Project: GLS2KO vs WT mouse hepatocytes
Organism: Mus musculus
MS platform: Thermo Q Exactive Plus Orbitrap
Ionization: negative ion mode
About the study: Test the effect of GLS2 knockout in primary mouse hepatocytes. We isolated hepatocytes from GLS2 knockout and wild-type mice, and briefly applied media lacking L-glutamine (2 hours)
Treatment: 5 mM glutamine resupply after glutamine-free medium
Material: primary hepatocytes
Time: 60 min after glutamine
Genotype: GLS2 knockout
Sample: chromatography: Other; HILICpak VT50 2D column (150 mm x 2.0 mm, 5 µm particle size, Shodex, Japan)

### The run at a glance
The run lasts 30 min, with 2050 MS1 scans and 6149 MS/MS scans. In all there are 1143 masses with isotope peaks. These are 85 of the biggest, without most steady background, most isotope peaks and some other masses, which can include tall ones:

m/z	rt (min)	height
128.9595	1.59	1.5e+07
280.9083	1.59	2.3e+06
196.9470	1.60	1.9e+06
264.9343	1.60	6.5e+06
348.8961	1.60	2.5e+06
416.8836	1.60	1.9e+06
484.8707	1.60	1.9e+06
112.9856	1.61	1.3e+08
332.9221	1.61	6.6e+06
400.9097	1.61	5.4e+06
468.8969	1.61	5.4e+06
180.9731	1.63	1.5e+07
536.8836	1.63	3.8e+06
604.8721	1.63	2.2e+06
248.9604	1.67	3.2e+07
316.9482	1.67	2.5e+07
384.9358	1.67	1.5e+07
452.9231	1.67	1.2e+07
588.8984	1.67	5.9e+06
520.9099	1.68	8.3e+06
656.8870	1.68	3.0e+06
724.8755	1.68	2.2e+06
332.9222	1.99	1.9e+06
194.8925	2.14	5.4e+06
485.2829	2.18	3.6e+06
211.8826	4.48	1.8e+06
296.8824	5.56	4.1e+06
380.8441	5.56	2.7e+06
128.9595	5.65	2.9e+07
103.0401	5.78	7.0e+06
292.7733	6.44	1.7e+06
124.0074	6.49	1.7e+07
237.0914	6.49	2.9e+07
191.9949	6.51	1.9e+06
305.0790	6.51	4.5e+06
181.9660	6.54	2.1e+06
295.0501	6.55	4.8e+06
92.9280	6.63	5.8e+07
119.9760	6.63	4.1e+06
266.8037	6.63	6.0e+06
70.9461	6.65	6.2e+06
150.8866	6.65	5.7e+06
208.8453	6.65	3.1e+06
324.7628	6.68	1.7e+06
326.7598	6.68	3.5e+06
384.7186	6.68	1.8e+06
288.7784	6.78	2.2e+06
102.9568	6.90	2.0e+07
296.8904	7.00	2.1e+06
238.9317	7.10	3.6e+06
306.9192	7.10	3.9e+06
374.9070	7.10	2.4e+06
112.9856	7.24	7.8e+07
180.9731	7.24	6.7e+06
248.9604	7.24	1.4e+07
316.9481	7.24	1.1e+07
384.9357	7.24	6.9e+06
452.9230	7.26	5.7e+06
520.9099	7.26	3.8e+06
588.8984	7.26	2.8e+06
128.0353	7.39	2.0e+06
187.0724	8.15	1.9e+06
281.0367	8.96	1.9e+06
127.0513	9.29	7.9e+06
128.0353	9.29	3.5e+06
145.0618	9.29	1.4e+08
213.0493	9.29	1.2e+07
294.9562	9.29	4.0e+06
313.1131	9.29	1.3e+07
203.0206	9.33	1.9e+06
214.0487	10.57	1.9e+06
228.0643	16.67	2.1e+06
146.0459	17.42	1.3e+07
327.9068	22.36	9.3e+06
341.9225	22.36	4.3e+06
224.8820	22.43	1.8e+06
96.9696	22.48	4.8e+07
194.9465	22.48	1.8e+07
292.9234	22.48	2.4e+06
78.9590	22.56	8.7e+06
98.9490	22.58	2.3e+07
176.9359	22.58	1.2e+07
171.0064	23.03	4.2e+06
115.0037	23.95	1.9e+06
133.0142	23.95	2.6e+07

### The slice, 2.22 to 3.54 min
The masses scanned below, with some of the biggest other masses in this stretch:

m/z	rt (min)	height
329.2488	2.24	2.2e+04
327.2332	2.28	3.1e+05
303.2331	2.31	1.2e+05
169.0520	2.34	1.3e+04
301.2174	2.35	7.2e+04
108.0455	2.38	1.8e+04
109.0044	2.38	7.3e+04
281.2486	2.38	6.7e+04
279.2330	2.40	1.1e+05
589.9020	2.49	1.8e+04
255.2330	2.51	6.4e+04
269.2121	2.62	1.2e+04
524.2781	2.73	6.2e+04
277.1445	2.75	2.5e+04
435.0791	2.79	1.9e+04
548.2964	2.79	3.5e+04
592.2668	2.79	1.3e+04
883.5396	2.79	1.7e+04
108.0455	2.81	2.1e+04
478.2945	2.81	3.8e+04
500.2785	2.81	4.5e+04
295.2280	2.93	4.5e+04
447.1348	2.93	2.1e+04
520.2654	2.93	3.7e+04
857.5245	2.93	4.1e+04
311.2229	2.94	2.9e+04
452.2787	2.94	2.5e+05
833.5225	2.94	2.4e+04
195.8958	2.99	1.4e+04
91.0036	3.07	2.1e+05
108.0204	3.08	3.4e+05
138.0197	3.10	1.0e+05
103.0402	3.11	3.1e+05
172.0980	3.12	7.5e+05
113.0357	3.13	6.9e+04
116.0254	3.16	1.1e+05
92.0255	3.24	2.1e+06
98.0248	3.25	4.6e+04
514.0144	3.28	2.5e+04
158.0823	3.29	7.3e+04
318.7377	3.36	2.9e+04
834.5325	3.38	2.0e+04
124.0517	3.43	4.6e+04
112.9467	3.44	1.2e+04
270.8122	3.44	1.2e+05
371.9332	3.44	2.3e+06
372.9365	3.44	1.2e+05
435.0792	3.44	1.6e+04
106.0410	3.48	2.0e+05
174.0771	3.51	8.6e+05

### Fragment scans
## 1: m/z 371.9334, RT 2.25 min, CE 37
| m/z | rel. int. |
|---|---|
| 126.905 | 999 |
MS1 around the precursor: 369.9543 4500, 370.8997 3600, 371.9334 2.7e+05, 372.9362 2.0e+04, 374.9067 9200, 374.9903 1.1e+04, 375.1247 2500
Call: Reads as inorganic or metal-containing ion. Estimated probability 0.65.

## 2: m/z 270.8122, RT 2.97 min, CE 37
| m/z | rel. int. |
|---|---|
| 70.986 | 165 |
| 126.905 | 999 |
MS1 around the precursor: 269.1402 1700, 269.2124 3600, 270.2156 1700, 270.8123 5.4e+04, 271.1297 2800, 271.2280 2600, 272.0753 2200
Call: Reads as inorganic or metal-containing ion. Estimated probability 0.65.

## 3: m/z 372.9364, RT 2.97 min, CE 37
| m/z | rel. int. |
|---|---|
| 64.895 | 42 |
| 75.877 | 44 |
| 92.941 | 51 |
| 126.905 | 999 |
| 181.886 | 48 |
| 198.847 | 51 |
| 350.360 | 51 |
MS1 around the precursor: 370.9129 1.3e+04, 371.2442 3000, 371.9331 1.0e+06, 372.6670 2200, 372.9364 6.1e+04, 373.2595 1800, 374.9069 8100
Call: Reads as inorganic or metal-containing ion. Estimated probability 0.65.

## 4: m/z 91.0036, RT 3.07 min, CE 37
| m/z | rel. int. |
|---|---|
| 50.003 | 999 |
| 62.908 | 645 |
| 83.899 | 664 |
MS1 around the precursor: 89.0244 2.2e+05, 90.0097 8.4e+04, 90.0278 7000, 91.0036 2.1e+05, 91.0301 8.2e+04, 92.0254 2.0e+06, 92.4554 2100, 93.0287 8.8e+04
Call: Ion formula probably C2H3O4-.

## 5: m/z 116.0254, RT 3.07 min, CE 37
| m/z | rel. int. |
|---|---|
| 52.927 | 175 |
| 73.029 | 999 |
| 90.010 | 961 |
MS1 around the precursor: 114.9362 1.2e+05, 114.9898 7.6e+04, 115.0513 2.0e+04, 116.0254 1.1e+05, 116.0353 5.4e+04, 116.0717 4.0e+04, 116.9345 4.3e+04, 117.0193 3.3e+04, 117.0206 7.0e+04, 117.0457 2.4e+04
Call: Ion formula C6H2N3-; adduct and structure open. A better scan would help confirm this. Much of the strong signal is not assigned to this ion.

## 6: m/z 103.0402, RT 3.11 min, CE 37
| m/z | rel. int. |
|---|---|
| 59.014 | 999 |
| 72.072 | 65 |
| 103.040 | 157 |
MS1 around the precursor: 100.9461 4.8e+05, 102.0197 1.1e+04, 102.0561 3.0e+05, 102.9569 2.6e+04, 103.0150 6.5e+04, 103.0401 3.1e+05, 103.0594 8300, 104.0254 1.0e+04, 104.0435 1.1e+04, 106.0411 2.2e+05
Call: Ion formula C4H7O3-; adduct and structure open. Estimated probability 1.00.

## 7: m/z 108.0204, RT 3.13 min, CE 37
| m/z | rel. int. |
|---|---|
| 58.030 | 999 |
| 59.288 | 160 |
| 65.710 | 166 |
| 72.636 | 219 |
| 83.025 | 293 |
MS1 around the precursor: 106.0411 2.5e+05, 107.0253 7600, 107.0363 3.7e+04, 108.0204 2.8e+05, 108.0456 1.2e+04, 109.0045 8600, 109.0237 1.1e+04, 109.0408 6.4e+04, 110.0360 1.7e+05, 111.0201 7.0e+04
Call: Ion formula C4H2N3O-; adduct and structure open. A better scan would help confirm this. Much of the strong signal is not assigned to this ion.

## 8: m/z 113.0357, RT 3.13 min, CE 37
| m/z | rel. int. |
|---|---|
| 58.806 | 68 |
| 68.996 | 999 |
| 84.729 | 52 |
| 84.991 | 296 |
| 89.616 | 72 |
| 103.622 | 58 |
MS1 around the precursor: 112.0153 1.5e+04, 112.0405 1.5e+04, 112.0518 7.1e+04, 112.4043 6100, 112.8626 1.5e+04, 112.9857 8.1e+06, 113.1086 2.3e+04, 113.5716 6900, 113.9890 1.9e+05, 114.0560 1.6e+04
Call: Ion C4H5N2O2-, likely [M-H]- of C4H6N2O2; structure open. Much of the strong signal is not assigned to this ion. The spectrum may be mixed.

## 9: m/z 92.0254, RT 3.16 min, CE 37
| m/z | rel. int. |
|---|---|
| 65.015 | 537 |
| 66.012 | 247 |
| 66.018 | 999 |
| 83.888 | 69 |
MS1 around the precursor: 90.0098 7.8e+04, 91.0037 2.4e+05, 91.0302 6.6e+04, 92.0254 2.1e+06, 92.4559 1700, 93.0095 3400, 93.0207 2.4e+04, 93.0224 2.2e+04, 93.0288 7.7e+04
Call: Precursor loses HCN to 65.015. Ion C4H2N3-, likely [M-H]- of C4H3N3; structure open. Much of the strong signal is not assigned to this ion.

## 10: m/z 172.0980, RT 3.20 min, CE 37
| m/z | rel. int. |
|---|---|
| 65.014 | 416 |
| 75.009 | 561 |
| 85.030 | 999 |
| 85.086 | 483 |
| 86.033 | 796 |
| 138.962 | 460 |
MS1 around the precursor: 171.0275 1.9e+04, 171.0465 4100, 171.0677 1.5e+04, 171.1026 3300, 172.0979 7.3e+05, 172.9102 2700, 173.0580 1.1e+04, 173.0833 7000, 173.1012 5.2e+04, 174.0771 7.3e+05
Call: Ion formula C8H14NO3-; adduct and structure open.

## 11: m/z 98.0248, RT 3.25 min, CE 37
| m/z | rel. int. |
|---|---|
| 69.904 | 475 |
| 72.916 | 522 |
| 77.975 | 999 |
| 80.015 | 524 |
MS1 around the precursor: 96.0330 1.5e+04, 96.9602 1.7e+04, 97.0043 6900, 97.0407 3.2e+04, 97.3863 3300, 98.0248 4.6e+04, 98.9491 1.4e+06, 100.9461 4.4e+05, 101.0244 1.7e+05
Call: Precursor loses H2O to 80.015. Ion formula C4H4NO2-; adduct and structure open. Much of the strong signal is not assigned to this ion.

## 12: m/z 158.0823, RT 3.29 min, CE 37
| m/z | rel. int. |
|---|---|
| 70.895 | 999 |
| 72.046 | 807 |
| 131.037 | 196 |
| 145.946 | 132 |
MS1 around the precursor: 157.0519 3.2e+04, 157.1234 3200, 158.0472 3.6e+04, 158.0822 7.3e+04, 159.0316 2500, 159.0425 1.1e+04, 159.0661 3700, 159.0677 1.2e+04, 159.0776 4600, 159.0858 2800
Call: Ion formula probably C7H12NO3-.

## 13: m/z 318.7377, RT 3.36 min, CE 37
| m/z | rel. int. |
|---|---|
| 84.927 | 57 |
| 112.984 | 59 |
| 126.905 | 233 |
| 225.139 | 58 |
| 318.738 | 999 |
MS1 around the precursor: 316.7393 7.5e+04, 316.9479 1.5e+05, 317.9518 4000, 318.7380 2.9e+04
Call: Reads as inorganic or metal-containing ion. Estimated probability 0.65.

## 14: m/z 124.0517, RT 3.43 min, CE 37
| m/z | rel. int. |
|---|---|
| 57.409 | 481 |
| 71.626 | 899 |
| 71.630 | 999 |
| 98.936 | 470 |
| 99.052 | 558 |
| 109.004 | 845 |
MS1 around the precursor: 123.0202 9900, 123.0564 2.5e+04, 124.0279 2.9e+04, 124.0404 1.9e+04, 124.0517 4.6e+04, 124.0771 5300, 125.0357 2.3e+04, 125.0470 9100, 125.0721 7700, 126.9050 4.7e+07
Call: Ion formula probably C5H6N3O-. Much of the strong signal is not assigned to this ion. The spectrum may be mixed.

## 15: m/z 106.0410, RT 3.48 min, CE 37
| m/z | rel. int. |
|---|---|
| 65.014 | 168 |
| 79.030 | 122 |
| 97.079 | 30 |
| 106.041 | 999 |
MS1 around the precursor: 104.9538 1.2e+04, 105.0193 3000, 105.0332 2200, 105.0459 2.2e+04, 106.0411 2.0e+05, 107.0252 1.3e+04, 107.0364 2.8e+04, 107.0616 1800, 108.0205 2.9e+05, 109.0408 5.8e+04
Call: Ion C5H4N3-, likely [M-H]- of C5H5N3; structure open. Estimated probability 0.95.

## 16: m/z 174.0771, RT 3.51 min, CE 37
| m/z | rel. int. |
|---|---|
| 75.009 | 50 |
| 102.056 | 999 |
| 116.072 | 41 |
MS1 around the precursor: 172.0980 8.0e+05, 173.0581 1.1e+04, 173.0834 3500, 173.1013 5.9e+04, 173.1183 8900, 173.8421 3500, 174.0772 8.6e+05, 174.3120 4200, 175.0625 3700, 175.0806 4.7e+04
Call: Ion C7H12NO4-, likely [M-H]- of C7H13NO4; structure open. Estimated probability 0.98. Class: Carboxylic acids and derivatives.

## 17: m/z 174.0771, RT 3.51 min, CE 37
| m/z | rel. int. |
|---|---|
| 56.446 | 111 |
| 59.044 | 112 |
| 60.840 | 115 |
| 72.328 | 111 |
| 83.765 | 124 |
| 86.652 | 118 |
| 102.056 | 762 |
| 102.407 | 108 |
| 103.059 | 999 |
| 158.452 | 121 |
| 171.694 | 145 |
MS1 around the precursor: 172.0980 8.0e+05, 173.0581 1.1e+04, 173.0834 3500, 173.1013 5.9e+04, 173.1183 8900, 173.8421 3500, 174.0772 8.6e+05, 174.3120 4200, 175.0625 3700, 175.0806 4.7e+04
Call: Ion C7H12NO4-, likely [M-H]- of C7H13NO4; structure open. Much of the strong signal is not assigned to this ion.

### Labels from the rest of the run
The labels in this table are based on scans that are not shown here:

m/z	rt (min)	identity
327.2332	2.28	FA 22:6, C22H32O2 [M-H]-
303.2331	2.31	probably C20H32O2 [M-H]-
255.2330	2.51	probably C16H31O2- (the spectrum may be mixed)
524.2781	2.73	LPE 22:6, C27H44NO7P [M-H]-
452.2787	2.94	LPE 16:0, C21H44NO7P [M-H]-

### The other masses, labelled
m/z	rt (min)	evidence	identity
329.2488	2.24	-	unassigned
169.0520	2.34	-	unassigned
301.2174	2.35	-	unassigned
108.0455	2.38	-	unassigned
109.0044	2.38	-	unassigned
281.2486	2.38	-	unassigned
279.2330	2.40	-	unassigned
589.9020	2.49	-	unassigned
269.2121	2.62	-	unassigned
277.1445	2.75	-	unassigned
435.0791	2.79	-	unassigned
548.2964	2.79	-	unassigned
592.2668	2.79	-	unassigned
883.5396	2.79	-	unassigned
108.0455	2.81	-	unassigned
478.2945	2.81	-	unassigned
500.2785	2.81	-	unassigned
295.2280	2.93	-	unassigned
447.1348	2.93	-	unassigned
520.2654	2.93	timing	probably [M-H+HCOONa]- of the molecule that gives 452.2787 (LPE 16:0)
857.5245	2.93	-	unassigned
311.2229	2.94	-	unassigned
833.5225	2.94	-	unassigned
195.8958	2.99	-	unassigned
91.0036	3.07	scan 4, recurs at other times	tentatively C2H3O4- (perhaps background, or a peak's tail)
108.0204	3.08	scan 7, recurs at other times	probably C4H2N3O- (the spectrum may be mixed) (perhaps background, or a peak's tail)
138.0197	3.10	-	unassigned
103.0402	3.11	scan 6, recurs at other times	C4H7O3- (perhaps background, or a peak's tail)
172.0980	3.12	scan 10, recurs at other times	probably C8H14NO3- (perhaps background, or a peak's tail)
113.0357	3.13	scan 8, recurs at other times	probably C4H6N2O2 [M-H]- (the spectrum may be mixed) (perhaps background, or a peak's tail)
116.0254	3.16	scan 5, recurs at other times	probably C6H2N3- (the spectrum may be mixed) (perhaps background, or a peak's tail)
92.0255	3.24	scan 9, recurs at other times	probably C4H3N3 [M-H]- (the spectrum may be mixed) (perhaps background, or a peak's tail)
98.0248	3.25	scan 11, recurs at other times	probably C4H4NO2- (the spectrum may be mixed) (perhaps background, or a peak's tail)
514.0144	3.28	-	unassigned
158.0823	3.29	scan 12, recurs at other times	tentatively C7H12NO3- (perhaps background, or a peak's tail)
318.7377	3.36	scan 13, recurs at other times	probably an inorganic or metal-containing ion (perhaps background, or a peak's tail)
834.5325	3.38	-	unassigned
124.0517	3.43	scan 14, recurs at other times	tentatively C5H6N3O- (the spectrum may be mixed) (perhaps background, or a peak's tail)
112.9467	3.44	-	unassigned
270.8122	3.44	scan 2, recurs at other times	probably an inorganic or metal-containing ion (perhaps background, or a peak's tail)
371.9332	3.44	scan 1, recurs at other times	probably an inorganic or metal-containing ion (perhaps background, or a peak's tail)
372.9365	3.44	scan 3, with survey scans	probably an isotope peak of 371.9332
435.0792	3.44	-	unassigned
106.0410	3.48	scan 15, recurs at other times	probably C5H5N3 [M-H]- (perhaps background, or a peak's tail)
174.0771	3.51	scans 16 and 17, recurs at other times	probably C7H13NO4 [M-H]- (perhaps background, or a peak's tail)

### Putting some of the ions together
- At 2.94 min, 2 masses probably come from one molecule, LPE 16:0 (C21H44NO7P): 452.2787 [M-H]- and 520.2654 [M-H+HCOONa]-.